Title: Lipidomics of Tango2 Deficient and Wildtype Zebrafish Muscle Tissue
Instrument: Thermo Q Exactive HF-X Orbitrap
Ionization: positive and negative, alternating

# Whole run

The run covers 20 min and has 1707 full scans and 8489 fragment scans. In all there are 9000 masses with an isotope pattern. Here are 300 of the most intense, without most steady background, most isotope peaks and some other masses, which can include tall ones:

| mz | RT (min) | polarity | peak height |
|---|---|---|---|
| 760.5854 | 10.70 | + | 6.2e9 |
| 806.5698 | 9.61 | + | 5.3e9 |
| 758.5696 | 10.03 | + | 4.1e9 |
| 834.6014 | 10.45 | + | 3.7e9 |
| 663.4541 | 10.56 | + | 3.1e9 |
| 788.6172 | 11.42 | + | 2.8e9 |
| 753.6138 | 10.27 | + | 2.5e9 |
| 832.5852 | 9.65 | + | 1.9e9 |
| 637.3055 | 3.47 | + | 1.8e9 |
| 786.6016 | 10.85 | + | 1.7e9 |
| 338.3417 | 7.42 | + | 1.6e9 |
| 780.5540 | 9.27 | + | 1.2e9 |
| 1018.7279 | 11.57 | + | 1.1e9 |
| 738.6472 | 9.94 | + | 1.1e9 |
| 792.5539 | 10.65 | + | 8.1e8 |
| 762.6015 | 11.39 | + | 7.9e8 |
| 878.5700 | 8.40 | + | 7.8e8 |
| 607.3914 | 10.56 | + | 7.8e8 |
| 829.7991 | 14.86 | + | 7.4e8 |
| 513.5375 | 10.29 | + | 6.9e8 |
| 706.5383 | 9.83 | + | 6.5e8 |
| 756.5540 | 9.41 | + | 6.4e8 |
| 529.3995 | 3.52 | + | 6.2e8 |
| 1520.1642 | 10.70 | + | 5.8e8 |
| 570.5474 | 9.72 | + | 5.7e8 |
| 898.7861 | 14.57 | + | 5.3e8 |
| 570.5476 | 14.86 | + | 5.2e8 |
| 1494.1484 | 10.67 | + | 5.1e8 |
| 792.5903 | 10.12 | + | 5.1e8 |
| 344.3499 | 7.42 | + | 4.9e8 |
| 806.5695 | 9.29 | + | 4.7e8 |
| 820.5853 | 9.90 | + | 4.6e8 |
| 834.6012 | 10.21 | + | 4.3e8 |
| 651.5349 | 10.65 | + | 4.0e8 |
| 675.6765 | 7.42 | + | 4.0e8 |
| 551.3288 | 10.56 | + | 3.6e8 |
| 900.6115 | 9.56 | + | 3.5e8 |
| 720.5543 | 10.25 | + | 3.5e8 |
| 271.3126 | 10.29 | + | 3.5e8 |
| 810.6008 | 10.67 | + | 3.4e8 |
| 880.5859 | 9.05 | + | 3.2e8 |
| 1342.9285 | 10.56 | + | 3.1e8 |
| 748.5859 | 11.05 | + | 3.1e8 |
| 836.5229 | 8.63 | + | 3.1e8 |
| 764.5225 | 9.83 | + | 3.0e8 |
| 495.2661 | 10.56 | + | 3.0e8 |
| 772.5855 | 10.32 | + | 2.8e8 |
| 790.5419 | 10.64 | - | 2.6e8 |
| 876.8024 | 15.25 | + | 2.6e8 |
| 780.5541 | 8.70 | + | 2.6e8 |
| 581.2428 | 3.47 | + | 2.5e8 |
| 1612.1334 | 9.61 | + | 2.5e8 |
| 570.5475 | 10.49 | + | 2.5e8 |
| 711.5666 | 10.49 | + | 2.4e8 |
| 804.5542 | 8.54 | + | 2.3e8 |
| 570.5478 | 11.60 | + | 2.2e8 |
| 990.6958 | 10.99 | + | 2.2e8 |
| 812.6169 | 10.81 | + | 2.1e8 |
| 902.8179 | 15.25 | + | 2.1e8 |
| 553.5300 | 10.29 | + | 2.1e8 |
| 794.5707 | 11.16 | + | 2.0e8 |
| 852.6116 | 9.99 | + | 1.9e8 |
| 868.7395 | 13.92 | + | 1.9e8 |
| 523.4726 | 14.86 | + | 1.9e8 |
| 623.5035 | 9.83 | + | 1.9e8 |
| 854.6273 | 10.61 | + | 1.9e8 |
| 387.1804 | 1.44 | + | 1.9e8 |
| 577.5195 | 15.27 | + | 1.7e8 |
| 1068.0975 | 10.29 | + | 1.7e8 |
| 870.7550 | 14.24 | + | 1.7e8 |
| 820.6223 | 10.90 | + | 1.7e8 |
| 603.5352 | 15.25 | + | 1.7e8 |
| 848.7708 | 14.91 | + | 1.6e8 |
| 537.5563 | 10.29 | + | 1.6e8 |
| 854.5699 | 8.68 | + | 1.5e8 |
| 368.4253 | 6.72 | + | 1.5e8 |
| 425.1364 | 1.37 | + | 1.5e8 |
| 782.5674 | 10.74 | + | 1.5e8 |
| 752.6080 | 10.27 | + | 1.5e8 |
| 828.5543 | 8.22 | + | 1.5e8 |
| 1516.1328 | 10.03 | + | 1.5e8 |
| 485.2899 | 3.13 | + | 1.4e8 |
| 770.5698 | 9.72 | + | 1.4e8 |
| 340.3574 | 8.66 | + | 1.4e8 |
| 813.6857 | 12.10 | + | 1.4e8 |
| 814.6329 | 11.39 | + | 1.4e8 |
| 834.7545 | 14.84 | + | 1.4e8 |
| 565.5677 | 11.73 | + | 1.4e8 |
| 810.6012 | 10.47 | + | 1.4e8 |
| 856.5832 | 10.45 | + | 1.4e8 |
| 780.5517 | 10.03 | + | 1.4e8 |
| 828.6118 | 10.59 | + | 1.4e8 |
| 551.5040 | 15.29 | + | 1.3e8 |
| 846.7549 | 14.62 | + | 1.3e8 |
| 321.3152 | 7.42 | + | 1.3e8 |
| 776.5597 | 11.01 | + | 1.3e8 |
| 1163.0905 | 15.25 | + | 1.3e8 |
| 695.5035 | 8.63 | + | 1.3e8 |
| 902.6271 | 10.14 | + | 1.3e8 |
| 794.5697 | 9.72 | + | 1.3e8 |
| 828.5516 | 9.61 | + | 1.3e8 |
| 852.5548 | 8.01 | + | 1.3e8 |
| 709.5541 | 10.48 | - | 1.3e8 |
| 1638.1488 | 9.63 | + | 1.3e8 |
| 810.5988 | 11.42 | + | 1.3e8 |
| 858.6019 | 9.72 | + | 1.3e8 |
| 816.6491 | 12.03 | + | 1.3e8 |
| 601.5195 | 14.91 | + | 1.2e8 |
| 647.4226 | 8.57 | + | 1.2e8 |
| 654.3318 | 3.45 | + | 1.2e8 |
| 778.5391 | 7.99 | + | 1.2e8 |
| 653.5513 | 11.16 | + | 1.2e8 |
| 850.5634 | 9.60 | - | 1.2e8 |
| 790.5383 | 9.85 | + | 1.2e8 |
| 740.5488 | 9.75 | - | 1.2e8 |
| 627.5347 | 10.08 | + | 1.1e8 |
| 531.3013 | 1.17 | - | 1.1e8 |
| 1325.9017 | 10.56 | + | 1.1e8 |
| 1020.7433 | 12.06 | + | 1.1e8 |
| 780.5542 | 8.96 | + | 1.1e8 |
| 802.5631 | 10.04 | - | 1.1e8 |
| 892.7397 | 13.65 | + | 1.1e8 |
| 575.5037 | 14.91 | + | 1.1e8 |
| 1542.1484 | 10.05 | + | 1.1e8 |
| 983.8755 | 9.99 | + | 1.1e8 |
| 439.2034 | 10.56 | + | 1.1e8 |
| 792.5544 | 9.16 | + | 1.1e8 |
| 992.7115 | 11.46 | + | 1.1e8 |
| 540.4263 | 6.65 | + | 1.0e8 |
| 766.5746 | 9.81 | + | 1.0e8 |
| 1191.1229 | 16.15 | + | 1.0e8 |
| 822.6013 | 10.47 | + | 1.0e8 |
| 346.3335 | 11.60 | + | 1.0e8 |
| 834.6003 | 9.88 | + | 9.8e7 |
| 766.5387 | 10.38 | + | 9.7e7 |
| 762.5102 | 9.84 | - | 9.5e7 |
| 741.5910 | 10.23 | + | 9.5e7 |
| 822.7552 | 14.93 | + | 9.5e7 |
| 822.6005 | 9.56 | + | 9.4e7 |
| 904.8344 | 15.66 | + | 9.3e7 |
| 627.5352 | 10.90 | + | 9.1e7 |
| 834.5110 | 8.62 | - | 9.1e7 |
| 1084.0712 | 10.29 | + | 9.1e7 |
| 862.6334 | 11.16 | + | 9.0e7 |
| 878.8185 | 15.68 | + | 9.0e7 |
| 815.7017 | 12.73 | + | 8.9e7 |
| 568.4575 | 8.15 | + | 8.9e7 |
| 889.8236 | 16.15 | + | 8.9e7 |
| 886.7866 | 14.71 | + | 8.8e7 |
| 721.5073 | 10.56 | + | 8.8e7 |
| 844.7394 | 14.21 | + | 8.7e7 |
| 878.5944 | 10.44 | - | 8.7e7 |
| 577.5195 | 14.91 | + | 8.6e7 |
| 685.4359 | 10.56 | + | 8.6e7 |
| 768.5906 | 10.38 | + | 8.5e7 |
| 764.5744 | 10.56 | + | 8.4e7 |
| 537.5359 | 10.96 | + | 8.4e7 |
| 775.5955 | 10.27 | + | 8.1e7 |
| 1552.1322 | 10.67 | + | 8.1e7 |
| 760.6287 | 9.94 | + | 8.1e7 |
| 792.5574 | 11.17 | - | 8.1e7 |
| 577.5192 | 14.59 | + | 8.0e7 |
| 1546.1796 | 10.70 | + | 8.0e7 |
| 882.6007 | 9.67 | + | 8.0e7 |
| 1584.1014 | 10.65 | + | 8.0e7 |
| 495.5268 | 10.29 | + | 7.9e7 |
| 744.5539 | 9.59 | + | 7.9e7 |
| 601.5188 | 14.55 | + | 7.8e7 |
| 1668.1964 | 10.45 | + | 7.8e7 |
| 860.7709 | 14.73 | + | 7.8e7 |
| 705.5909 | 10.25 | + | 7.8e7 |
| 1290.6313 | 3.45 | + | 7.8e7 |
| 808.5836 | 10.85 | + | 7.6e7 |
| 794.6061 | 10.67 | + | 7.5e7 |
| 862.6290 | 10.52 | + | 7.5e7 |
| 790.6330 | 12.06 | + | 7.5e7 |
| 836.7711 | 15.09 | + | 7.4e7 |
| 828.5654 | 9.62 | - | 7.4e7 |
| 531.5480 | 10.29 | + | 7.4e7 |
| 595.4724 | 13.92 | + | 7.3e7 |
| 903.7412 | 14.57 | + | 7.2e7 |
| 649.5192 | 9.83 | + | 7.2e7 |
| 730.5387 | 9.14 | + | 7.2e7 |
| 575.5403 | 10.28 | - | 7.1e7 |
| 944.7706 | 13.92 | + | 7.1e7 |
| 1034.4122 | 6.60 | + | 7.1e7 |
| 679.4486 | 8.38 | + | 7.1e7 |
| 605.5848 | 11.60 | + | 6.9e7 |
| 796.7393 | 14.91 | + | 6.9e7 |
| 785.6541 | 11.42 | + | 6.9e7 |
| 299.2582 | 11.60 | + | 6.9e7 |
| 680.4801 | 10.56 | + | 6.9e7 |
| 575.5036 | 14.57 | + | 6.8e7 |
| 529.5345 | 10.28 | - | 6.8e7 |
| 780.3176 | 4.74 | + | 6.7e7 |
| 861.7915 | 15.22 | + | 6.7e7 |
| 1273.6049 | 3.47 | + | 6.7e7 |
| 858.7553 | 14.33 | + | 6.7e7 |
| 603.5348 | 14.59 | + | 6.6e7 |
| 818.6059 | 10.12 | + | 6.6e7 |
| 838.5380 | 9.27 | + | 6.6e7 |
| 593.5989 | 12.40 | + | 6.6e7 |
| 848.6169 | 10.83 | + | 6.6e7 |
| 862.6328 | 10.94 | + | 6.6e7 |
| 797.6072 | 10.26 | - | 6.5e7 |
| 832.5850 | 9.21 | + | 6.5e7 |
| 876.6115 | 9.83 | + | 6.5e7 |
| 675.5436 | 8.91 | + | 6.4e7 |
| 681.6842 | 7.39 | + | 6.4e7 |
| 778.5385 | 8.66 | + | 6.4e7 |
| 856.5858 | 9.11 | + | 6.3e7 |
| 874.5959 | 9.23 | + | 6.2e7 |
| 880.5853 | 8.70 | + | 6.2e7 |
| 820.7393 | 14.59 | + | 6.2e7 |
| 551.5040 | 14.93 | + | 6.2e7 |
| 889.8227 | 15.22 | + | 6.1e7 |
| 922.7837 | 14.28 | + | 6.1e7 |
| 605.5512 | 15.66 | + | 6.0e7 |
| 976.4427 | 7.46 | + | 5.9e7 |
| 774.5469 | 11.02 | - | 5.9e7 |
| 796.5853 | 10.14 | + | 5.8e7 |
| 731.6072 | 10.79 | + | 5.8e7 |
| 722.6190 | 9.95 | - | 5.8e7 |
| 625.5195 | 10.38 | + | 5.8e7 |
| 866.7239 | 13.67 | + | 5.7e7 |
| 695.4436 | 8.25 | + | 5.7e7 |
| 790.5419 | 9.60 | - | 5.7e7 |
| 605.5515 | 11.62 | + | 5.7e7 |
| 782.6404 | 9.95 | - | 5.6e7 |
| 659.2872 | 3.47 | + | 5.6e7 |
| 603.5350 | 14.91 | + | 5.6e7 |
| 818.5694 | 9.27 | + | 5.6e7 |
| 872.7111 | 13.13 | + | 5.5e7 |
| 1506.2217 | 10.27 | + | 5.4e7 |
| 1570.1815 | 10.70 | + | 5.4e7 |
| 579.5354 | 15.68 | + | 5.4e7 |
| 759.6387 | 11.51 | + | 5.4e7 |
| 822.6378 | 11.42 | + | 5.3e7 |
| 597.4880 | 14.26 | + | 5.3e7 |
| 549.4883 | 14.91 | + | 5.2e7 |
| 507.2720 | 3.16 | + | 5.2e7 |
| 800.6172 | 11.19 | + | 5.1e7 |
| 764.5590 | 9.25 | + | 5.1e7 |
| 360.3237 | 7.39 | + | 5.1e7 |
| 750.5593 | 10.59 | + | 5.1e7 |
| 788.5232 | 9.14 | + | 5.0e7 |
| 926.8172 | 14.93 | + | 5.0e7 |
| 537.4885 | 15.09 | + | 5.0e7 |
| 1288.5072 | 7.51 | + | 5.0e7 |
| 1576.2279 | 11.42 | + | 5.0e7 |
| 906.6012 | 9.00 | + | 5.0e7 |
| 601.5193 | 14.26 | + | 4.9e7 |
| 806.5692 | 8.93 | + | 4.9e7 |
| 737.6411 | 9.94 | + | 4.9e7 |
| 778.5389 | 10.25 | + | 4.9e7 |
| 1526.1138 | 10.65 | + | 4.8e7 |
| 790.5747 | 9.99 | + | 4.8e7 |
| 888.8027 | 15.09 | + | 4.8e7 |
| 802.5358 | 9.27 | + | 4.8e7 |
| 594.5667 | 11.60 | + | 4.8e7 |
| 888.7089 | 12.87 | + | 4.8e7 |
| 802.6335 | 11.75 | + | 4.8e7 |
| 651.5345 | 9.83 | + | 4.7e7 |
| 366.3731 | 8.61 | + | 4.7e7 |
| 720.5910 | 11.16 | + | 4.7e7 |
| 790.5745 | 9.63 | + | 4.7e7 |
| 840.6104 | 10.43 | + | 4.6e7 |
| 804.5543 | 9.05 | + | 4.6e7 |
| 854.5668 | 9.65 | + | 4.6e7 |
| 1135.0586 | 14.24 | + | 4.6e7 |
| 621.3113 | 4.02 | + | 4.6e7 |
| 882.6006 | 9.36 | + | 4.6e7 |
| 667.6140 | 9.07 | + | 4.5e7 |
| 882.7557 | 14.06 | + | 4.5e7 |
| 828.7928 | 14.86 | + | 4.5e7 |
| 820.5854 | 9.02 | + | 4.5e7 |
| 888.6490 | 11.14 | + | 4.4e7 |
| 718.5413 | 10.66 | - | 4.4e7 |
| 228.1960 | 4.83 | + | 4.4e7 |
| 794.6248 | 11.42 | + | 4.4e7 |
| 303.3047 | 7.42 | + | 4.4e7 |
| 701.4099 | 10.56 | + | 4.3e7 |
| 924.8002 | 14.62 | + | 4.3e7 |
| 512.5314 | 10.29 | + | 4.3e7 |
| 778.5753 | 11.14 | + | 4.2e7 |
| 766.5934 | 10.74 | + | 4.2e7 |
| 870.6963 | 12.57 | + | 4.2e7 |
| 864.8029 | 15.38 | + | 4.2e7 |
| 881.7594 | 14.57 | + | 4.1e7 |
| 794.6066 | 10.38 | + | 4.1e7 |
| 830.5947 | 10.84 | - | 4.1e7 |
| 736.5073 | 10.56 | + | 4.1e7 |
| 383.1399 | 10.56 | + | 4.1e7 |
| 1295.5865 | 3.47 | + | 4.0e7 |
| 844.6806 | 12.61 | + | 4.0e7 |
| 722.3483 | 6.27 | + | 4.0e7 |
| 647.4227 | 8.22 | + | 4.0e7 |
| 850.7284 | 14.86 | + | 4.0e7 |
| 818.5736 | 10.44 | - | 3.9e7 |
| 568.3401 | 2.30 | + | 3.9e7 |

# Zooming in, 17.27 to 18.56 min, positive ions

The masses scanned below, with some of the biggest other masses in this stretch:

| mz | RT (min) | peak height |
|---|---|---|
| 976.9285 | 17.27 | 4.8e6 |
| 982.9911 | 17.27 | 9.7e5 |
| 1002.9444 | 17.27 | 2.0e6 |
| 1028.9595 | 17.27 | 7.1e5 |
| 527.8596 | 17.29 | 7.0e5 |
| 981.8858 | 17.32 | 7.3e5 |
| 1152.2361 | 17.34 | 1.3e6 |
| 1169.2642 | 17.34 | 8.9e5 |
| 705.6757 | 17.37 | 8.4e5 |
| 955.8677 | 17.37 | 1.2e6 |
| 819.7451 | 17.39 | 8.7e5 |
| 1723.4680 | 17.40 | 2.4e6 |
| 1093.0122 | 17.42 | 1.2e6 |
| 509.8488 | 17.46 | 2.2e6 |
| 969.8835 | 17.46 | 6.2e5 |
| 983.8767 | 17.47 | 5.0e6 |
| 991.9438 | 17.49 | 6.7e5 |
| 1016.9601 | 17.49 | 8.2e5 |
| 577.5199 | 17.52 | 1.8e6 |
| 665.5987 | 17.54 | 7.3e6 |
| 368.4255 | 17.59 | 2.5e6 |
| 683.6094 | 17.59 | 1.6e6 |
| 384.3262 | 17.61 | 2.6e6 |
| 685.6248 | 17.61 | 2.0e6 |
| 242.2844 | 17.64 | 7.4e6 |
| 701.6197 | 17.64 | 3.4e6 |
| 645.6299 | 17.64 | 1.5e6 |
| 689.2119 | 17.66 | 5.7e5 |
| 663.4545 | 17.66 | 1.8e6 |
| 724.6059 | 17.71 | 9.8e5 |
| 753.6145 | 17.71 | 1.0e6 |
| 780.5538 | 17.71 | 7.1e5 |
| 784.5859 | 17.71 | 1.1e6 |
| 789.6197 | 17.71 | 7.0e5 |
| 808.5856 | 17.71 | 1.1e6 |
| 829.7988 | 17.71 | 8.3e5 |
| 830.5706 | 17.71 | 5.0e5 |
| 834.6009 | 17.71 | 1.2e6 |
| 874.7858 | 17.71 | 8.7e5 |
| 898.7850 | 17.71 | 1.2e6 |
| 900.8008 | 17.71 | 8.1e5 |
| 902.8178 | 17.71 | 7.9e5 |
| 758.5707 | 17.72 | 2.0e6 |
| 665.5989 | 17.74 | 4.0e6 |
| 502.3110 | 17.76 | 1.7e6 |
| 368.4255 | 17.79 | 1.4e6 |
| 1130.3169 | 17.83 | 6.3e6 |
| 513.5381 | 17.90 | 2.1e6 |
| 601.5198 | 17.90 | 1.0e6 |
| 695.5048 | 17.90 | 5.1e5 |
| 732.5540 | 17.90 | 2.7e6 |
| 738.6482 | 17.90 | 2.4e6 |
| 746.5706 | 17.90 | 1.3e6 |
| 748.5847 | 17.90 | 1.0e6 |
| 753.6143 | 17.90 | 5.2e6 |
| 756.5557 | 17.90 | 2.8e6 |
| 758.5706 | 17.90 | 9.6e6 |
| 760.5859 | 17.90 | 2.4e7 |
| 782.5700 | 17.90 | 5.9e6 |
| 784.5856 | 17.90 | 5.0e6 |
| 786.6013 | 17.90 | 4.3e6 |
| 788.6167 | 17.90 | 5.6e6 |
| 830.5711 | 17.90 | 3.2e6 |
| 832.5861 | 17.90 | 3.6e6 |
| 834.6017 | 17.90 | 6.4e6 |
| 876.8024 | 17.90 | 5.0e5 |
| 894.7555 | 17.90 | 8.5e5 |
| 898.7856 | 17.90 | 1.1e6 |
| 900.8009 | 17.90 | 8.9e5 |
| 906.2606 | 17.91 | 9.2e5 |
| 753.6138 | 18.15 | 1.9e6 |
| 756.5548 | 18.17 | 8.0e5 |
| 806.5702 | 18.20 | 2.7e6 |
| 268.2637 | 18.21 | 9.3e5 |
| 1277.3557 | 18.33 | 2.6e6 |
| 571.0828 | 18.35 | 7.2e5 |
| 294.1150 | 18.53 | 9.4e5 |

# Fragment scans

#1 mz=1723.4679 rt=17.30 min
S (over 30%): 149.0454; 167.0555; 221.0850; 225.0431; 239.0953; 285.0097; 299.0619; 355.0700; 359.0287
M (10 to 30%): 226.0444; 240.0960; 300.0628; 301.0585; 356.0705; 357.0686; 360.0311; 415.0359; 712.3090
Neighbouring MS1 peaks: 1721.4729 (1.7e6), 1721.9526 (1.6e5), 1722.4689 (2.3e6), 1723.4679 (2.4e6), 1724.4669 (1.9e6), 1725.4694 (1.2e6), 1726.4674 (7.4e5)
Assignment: Likely siloxane background ion. Estimated probability 0.95.

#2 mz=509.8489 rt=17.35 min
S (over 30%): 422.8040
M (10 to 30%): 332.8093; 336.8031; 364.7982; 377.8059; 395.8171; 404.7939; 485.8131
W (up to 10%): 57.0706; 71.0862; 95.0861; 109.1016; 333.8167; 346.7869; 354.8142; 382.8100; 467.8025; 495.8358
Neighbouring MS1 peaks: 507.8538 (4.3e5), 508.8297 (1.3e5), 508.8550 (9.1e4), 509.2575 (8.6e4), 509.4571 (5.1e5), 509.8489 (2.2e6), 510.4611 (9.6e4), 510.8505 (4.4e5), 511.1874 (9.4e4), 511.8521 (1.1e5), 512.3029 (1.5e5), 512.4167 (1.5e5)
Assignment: Likely inorganic or metal-containing ion. Estimated probability 0.80.

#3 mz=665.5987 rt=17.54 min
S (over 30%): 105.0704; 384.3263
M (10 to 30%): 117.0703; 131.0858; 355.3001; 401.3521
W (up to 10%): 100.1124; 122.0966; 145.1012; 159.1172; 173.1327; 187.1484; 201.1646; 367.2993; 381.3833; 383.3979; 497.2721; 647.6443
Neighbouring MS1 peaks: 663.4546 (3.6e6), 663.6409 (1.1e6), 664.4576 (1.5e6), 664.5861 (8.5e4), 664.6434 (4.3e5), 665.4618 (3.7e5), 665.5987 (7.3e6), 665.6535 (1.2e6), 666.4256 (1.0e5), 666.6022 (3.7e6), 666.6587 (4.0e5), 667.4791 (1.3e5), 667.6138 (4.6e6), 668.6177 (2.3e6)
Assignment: Best ion formula, uncertain: C44H77N2O2+. Estimated probability 0.53.
Peaks: 384.3263 C26H42NO+; 355.3001 C25H39O+; 201.1646 C15H21+; 187.1484 C14H19+; 173.1327 C13H17+; 159.1172 C12H15+; 145.1012 C11H13+; 131.0858 C10H11+; 122.0966 C8H12N+; 117.0703 C9H9+; 105.0704 C8H9+; 100.1124 C6H14N+
Ranked candidates for C44H76N2O2 [M+H]+: CCCCCCCCC=CCCCCCCCC(=O)NCc1cccc(CNC(=O)CCCCCCCC=CCCCCCCCC)c1 (8%); CCCCCCCCC=CCCCCCCCC(=O)NCc1ccc(CNC(=O)CCCCCCCC=CCCCCCCCC)cc1 (5%); something else (87%)

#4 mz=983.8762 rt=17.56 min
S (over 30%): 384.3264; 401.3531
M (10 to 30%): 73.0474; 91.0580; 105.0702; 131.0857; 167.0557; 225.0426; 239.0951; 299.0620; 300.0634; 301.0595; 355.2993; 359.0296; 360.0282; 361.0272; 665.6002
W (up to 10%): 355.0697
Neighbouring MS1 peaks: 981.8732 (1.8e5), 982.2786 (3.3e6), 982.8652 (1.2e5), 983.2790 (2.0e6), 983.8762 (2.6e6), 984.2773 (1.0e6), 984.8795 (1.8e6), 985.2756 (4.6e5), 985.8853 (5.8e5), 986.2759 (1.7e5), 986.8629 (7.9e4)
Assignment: Fragments with one fitting formula: 131.0857 C10H11+, 105.0702 C8H9+. No formula scored well. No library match. The spectrum may be mixed.

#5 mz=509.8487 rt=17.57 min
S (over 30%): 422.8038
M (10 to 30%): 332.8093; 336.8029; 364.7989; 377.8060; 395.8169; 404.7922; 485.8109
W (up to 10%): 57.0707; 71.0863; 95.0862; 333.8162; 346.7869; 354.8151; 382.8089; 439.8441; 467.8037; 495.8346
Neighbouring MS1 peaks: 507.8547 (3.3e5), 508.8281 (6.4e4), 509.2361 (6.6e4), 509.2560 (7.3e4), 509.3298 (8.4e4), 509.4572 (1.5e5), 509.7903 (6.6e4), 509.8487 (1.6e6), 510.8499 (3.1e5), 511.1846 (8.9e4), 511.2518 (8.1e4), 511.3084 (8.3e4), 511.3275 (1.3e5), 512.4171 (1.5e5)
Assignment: Likely inorganic or metal-containing ion. Estimated probability 0.80.

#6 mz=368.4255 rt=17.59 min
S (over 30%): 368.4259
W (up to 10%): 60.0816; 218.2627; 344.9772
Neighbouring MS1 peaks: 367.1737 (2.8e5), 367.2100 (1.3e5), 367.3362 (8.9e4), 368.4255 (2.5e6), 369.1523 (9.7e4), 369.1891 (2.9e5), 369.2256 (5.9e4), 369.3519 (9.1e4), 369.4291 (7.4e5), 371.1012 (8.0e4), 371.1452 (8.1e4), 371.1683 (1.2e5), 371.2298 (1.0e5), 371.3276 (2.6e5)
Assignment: Best ion formula, uncertain: C25H54N+. This scan alone may not settle the call.

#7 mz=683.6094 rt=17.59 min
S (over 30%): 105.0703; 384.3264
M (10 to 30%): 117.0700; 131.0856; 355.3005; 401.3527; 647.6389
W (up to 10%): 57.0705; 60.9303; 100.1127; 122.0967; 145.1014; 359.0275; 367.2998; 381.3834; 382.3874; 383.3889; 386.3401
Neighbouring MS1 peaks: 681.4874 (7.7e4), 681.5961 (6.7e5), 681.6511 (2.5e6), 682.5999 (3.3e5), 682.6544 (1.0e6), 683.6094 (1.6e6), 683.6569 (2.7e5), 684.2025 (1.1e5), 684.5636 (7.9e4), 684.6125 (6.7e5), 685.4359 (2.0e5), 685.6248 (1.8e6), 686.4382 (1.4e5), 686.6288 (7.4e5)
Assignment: Formula candidates: C44H79N2O3+ 0.89. If right, neutral C44H78N2O3, [M+H]+. Assuming C44H79N2O3+: assigned product ions: 384.3264 C26H42NO+, 383.3889 C25H51O2+, 367.2998 C26H39O+, 355.3005 C25H39O+, 145.1014 C11H13+, 131.0856 C10H11+, 122.0967 C8H12N+, 117.0700 C9H9+, 105.0703 C8H9+, 100.1127 C6H14N+, 57.0705 C4H9+. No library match.

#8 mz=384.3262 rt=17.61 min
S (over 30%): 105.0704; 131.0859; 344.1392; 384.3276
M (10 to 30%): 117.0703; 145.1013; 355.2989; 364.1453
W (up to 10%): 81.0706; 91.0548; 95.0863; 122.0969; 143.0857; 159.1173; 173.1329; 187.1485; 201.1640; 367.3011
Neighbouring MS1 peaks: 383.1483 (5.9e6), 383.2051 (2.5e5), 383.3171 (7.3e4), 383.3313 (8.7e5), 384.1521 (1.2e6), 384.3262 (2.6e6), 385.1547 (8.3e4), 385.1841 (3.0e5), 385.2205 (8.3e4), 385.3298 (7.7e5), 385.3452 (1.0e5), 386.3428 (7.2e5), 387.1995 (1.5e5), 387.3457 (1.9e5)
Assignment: Best ion formula, uncertain: C26H42NO+. Estimated probability 0.76.
Peaks: 384.3276 C26H42NO+ (precursor); 367.3011 C26H39O+ loss of NH3; 201.1640 C15H21+ loss of C11H21NO; 187.1485 C14H19+ loss of C12H23NO; 173.1329 C13H17+; 159.1173 C12H15+; 145.1013 C11H13+; 143.0857 C11H11+; 131.0859 C10H11+; 122.0969 C8H12N+; 117.0703 C9H9+; 105.0704 C8H9+; 95.0863 C7H11+; 91.0548 C7H7+; 81.0706 C6H9+

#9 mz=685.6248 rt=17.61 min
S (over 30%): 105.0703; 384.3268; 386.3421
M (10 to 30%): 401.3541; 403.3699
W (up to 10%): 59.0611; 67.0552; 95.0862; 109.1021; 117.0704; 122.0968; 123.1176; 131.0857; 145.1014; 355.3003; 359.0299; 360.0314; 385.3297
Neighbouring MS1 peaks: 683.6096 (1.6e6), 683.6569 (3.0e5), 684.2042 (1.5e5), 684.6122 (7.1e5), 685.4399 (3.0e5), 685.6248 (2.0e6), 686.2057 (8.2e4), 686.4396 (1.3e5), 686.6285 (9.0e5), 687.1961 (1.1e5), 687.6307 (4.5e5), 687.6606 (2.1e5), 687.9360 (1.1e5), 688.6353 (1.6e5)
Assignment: Best ion formula, uncertain: C44H81N2O3+. Estimated probability 0.67.
Peaks: 403.3699 C26H47N2O+; 401.3541 C26H45N2O+; 386.3421 C26H44NO+; 384.3268 C26H42NO+; 355.3003 C25H39O+; 145.1014 C11H13+; 131.0857 C10H11+; 123.1176 C9H15+; 122.0968 C8H12N+; 117.0704 C9H9+; 105.0703 C8H9+; 67.0552 C5H7+
Ranked candidates for C44H80N2O3 [M+H]+: CCCCCCCCCCCCCCCCCC(=O)NCc1cccc(CNC(=O)CCCCCCCCCCC(O)CCCCCC)c1 (15%); CCCCCCCCCCCCCCCCCC(=O)NCc1ccc(CNC(=O)CCCCCCCCCCC(O)CCCCCC)cc1 (in silico) (4%); something else (81%)

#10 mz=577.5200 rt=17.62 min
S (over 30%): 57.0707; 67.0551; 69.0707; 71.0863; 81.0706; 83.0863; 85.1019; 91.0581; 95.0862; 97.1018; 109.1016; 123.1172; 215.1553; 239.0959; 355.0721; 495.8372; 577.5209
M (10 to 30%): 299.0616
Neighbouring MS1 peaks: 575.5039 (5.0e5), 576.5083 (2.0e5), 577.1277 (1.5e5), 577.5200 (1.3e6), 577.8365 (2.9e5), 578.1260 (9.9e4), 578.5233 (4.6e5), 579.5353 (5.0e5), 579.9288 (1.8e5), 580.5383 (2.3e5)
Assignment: The ion is C37H69O4+. Estimated probability 0.98.
Peaks: 577.5209 C37H69O4+ (precursor); 123.1172 C9H15+; 109.1016 C8H13+; 97.1018 C7H13+; 95.0862 C7H11+; 85.1019 C6H13+; 83.0863 C6H11+; 81.0706 C6H9+; 71.0863 C5H11+; 69.0707 C5H9+; 67.0551 C5H7+; 57.0707 C4H9+

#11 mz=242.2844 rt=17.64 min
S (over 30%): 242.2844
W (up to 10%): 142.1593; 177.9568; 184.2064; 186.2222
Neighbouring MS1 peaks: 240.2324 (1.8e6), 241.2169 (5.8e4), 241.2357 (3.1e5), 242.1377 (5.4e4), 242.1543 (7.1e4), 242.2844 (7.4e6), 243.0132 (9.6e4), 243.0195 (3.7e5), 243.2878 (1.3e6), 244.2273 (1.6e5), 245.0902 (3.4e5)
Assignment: Likely Tetrabutylammonium, CCCC[N+](CCCC)(CCCC)CCCC or a close isomer (C16H36N, [M]+). Estimated probability 0.88. Class: Organonitrogen compounds.
Peaks: 242.2844 C16H36N+ (precursor); 186.2222 C12H28N+ loss of C4H8; 184.2064 C12H26N+ loss of C4H10; 142.1593 C9H20N+ loss of C7H16
Ranked candidates for C16H36N [M]+: Tetrabutylammonium, CCCC[N+](CCCC)(CCCC)CCCC (48%); something else (52%)

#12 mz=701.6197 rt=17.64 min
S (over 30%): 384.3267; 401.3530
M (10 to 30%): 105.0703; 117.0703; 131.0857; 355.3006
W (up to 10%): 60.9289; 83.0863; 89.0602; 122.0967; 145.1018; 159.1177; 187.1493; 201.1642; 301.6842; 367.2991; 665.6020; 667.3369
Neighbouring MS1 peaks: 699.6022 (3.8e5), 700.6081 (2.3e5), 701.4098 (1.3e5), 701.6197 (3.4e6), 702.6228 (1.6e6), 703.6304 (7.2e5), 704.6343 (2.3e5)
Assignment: Best ion formula, uncertain: C44H81N2O4+. Estimated probability 0.67. Class: Fatty Acyls.
Peaks: 665.6020 C44H77N2O2+ loss of 2 H2O; 401.3530 C26H45N2O+; 384.3267 C26H42NO+; 355.3006 C25H39O+; 131.0857 C10H11+; 117.0703 C9H9+; 105.0703 C8H9+
Ranked candidates for C44H80N2O4 [M+H]+: CCCCCCC(O)CCCCCCCCCCC(=O)NCc1cccc(CNC(=O)CCCCCCCCCCC(O)CCCCCC)c1 (33%); something else (67%)

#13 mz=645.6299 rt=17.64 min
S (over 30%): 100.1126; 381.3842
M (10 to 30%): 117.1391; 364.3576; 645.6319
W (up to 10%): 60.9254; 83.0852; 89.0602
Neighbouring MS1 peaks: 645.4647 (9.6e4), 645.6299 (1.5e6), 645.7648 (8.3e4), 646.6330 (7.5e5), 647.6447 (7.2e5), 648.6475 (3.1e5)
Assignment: [M+H]+ of C42H80N2O2; a weak lead is N-[6-[[(Z)-octadec-9-enoyl]amino]hexyl]octadec-9-enamide, CCCCCCCCC=CCCCCCCCC(=O)NCCCCCCNC(=O)CCCCCCCC=CCCCCCCCC or something close to it. Estimated probability 0.53.
Peaks: 645.6319 C42H81N2O2+ (precursor); 381.3842 C24H49N2O+; 364.3576 C24H46NO+; 117.1391 C6H17N2+; 100.1126 C6H14N+
Ranked candidates for C42H80N2O2 [M+H]+: N-[6-[[(Z)-octadec-9-enoyl]amino]hexyl]octadec-9-enamide, CCCCCCCCC=CCCCCCCCC(=O)NCCCCCCNC(=O)CCCCCCCC=CCCCCCCCC (44%); something else (56%)

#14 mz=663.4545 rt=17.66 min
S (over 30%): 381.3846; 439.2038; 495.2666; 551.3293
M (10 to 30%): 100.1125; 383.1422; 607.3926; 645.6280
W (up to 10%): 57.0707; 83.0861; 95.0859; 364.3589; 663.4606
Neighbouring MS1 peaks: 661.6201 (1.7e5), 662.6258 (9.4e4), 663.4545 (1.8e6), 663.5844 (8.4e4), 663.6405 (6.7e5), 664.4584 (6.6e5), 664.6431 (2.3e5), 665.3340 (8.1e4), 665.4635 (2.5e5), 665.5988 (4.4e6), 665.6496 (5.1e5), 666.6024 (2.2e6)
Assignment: Likely Tris(2,4-di-tert-butylphenyl)phosphate, CC(C)(C)c1ccc(OP(=O)(Oc2ccc(C(C)(C)C)cc2C(C)(C)C)Oc2ccc(C(C)(C)C)cc2C(C)(C)C)c(C(C)(C)C)c1 or a close isomer (C42H63O4P, [M+H]+). Estimated probability 0.78. Class: Organic phosphoric acids and derivatives.
Peaks: 663.4606 C42H64O4P+ (precursor); 607.3926 C38H56O4P+ loss of C4H8; 551.3293 C34H48O4P+ loss of C8H16; 495.2666 C30H40O4P+ loss of C12H24; 439.2038 C26H32O4P+; 383.1422 C22H24O4P+; 57.0707 C4H9+
Ranked candidates for C42H63O4P [M+H]+: Tris(2,4-di-tert-butylphenyl)phosphate, CC(C)(C)c1ccc(OP(=O)(Oc2ccc(C(C)(C)C)cc2C(C)(C)C)Oc2ccc(C(C)(C)C)cc2C(C)(C)C)c(C(C)(C)C)c1 (40%); tris(3,5-ditert-butylphenyl) phosphate, CC(C)(C)c1cc(OP(=O)(Oc2cc(C(C)(C)C)cc(C(C)(C)C)c2)Oc2cc(C(C)(C)C)cc(C(C)(C)C)c2)cc(C(C)(C)C)c1 (3%); something else (57%)

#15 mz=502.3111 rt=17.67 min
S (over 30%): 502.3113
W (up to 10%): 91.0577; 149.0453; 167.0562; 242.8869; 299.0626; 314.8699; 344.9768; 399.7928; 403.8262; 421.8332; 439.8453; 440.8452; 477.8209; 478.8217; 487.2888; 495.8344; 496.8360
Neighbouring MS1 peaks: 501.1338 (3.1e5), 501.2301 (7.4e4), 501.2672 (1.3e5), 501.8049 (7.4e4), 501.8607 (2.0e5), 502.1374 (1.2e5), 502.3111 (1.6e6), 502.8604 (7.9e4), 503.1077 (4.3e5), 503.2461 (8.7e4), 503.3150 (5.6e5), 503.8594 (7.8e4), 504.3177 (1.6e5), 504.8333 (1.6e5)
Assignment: Likely siloxane background ion. Estimated probability 0.95.

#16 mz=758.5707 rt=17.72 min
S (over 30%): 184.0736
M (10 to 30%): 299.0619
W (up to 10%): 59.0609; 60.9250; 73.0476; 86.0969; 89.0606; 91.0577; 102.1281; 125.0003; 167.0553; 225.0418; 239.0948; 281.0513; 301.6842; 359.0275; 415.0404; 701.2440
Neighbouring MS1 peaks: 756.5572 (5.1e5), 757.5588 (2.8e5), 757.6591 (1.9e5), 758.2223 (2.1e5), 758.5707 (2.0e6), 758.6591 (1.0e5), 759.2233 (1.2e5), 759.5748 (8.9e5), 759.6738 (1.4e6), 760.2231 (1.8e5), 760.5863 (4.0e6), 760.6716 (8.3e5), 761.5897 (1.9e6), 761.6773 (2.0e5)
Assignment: Level 3: PC 34:2 | C42H80NO8P | [M+H]+.
Peaks: 184.0736 C5H15NO4P+; 86.0969 C5H12N+

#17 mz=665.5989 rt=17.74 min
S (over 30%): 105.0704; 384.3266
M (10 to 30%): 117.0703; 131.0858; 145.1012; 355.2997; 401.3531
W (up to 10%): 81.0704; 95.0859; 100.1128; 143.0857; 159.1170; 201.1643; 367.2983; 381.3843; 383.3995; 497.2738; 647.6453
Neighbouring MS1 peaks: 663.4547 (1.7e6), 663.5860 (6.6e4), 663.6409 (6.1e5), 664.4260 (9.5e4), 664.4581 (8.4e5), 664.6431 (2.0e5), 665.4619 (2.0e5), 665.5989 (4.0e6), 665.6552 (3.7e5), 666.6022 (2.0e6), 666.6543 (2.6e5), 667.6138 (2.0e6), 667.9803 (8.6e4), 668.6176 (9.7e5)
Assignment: Best ion formula, uncertain: C44H77N2O2+. Estimated probability 0.53.
Peaks: 401.3531 C26H45N2O+; 384.3266 C26H42NO+; 381.3843 C24H49N2O+; 355.2997 C25H39O+; 159.1170 C12H15+; 145.1012 C11H13+; 131.0858 C10H11+; 117.0703 C9H9+; 105.0704 C8H9+; 100.1128 C6H14N+
Ranked candidates for C44H76N2O2 [M+H]+: CCCCCCCCC=CCCCCCCCC(=O)NCc1cccc(CNC(=O)CCCCCCCC=CCCCCCCCC)c1 (8%); CCCCCCCCC=CCCCCCCCC(=O)NCc1ccc(CNC(=O)CCCCCCCC=CCCCCCCCC)cc1 (5%); something else (87%)

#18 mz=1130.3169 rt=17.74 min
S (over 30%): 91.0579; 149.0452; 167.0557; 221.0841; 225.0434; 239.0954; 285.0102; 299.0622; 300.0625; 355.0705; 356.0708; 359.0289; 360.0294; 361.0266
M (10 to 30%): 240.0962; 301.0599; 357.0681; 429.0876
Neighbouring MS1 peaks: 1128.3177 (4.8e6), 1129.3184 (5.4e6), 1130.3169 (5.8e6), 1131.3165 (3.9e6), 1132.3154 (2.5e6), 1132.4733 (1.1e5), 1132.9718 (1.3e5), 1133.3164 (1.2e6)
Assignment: Fragments with one fitting formula: 149.0452 C5H9O5+. No formula scored well. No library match.

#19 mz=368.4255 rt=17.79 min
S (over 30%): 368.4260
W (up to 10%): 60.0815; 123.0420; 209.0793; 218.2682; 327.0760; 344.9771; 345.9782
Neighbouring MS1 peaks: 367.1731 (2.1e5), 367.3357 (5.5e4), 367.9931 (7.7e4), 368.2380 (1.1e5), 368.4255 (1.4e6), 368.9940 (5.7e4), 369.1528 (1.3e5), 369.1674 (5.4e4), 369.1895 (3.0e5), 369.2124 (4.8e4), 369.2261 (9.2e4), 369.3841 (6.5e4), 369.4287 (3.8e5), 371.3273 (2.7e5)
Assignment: Best ion formula, uncertain: C25H54N+.

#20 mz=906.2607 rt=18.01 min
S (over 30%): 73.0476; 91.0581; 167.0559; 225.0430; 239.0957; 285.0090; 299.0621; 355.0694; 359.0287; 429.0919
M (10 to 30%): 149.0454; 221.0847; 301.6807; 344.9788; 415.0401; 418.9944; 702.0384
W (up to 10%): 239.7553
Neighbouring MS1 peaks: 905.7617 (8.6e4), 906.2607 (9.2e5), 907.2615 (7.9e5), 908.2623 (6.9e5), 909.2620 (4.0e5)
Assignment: Likely siloxane background ion. Estimated probability 0.95.

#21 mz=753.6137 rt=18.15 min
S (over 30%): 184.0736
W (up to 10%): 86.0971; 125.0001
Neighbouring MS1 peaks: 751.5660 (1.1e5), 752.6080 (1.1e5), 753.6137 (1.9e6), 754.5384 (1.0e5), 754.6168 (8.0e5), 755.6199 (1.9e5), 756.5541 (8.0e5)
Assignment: Fragments with one fitting formula: 86.0971 C5H12N+. Formula candidates: C40H86N2O8P+ 0.09. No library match.

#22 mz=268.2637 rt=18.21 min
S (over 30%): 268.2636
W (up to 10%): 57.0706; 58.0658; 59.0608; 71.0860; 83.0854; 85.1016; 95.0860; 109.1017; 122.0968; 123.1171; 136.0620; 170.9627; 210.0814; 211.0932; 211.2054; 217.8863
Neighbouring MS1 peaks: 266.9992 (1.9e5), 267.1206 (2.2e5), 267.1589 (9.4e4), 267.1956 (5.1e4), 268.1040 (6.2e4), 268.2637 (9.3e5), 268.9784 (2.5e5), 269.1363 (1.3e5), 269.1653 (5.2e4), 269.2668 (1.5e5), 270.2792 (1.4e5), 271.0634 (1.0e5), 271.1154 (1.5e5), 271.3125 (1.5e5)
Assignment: Fragments with one fitting formula: 123.1171 C9H15+, 109.1017 C8H13+, 95.0860 C7H11+, 85.1016 C6H13+, 83.0854 C6H11+, 71.0860 C5H11+, 59.0608 C2H7N2+, 58.0658 C3H8N+, 57.0706 C4H9+. No formula scored well. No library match.

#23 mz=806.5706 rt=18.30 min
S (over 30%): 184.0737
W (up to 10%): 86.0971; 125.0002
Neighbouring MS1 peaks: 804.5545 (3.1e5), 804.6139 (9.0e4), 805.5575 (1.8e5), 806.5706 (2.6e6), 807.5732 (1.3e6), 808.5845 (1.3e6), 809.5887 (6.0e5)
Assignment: [M+H]+ of PC 38:6, C46H80NO8P (rule-based lipid annotation).
Peaks: 184.0737 C5H15NO4P+; 86.0971 C5H12N+

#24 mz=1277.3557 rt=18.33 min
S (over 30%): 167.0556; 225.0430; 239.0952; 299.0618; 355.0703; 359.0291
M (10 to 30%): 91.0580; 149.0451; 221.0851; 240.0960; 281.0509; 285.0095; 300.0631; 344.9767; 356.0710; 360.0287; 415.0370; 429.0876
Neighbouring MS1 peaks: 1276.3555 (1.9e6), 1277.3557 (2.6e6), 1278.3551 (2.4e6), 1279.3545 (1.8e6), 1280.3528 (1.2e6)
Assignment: Fragments with one fitting formula: 149.0451 C5H9O5+. No formula scored well. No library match.

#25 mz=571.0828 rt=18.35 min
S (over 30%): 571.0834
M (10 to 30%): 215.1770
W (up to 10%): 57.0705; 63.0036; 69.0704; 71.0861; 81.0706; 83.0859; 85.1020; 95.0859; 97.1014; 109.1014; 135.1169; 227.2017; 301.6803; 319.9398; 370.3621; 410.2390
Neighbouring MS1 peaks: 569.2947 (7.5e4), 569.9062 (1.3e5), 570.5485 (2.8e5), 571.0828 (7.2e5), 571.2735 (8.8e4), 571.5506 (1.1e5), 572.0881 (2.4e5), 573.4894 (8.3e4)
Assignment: Fragments with one fitting formula: 135.1169 C10H15+, 109.1014 C8H13+, 97.1014 C7H13+, 95.0859 C7H11+, 85.1020 C6H13+, 83.0859 C6H11+, 81.0706 C6H9+, 71.0861 C5H11+, 69.0704 C5H9+, 57.0705 C4H9+. No formula scored well. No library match.

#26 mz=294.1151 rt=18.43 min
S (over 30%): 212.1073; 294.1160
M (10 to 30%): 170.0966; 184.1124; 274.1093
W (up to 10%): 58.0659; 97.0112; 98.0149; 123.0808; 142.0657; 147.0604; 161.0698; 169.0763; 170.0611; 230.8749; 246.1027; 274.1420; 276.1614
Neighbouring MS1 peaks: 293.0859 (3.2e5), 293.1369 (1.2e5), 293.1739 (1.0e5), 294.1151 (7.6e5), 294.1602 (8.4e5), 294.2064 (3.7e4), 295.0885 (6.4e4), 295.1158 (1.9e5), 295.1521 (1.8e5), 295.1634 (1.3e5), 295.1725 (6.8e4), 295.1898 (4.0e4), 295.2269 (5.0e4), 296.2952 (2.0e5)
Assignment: Precursor loses HF to 274.1093. Fragments with one fitting formula: 170.0966 C12H12N+, 58.0659 C3H8N+. No formula scored well. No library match. The spectrum may be mixed.

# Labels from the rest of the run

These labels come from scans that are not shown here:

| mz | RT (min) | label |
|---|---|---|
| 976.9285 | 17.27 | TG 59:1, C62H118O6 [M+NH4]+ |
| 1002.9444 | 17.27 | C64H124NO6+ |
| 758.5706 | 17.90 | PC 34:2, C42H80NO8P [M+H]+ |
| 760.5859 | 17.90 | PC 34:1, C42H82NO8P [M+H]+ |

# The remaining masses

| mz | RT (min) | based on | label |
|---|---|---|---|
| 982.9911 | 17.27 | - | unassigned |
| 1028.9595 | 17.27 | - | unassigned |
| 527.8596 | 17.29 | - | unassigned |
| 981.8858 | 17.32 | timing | probably [M+Na]+ of the molecule that gives 976.9285 (TG 59:1) |
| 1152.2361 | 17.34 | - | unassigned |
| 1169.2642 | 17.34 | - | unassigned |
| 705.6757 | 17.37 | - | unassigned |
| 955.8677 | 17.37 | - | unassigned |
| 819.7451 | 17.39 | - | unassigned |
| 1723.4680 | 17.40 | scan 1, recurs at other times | probably a siloxane background ion (perhaps background, or a peak's tail) |
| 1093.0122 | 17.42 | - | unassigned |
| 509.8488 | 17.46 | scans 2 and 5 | probably an inorganic or metal-containing ion |
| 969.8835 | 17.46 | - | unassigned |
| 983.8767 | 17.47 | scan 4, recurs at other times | unassigned (perhaps background, or a peak's tail) |
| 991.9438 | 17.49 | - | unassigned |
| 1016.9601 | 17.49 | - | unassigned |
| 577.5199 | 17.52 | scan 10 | C37H69O4+ |
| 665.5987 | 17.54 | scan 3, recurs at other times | tentatively C44H77N2O2+ (perhaps background, or a peak's tail) |
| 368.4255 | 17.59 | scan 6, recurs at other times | tentatively C25H54N+ (perhaps background, or a peak's tail) |
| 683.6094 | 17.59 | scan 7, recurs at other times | unassigned (perhaps background, or a peak's tail) |
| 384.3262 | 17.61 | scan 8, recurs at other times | tentatively C26H42NO+ (perhaps background, or a peak's tail) |
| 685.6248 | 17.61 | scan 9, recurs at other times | tentatively C44H81N2O3+ (perhaps background, or a peak's tail) |
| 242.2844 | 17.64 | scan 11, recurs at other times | likely Tetrabutylammonium or an isomer, C16H36N [M]+, usually a lab contaminant (perhaps background, or a peak's tail) |
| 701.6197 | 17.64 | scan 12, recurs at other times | tentatively C44H81N2O4+ (perhaps background, or a peak's tail) |
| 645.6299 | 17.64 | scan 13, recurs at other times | tentatively N-[6-[[(Z)-octadec-9-enoyl]amino]hexyl]octadec-9-enamide or an isomer, C42H80N2O2 [M+H]+, usually a lab contaminant (perhaps background, or a peak's tail) |
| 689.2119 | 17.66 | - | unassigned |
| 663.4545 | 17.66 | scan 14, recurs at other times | likely Tris(2,4-di-tert-butylphenyl)phosphate or an isomer, C42H63O4P [M+H]+, usually a lab contaminant (perhaps background, or a peak's tail) |
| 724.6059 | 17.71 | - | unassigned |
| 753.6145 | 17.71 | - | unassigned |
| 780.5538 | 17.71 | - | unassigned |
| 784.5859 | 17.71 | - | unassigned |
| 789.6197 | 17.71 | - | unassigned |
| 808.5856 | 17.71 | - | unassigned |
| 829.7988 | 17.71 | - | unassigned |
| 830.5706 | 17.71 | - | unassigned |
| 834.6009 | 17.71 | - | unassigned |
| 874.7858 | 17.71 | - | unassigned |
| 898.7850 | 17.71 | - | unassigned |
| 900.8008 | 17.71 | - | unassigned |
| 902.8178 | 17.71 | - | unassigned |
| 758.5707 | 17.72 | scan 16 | PC 34:2, C42H80NO8P [M+H]+ |
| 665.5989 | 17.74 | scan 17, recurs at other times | tentatively C44H77N2O2+ (perhaps background, or a peak's tail) |
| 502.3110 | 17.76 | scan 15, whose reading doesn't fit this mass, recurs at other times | unassigned (perhaps background, or a peak's tail) |
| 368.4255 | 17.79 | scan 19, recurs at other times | tentatively C25H54N+ (perhaps background, or a peak's tail) |
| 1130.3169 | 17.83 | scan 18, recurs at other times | unassigned (perhaps background, or a peak's tail) |
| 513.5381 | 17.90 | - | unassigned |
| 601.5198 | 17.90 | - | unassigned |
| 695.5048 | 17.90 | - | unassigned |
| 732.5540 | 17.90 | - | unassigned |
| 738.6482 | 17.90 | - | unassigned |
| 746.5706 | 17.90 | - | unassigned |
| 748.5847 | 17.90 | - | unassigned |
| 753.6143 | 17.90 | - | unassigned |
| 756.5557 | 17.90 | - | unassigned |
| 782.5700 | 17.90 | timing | probably [M+Na]+ of the molecule that gives 760.5859 (PC 34:1) |
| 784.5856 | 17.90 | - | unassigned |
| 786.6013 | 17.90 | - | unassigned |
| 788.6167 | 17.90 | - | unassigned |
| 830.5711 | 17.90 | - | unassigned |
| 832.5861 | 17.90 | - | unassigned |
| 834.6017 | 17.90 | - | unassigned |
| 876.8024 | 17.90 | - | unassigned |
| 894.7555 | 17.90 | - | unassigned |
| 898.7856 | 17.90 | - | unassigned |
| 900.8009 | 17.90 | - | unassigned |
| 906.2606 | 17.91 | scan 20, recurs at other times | probably a siloxane background ion (perhaps background, or a peak's tail) |
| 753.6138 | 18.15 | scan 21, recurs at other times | unassigned (perhaps background, or a peak's tail) |
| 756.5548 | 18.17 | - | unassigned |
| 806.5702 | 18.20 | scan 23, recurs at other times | PC 38:6, C46H80NO8P [M+H]+ (perhaps background, or a peak's tail) |
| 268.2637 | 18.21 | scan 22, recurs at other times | unassigned (perhaps background, or a peak's tail) |
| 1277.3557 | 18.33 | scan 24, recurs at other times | unassigned (perhaps background, or a peak's tail) |
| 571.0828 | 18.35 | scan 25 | unassigned |
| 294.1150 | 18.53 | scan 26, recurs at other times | unassigned (perhaps background, or a peak's tail) |

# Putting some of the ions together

- At 17.27 min, 2 masses probably come from one molecule, TG 59:1 (C62H118O6): 976.9285 [M+NH4]+ and 981.8858 [M+Na]+.
- At 17.90 min, 2 masses probably come from one molecule, PC 34:1 (C42H82NO8P): 760.5859 [M+H]+ and 782.5700 [M+Na]+.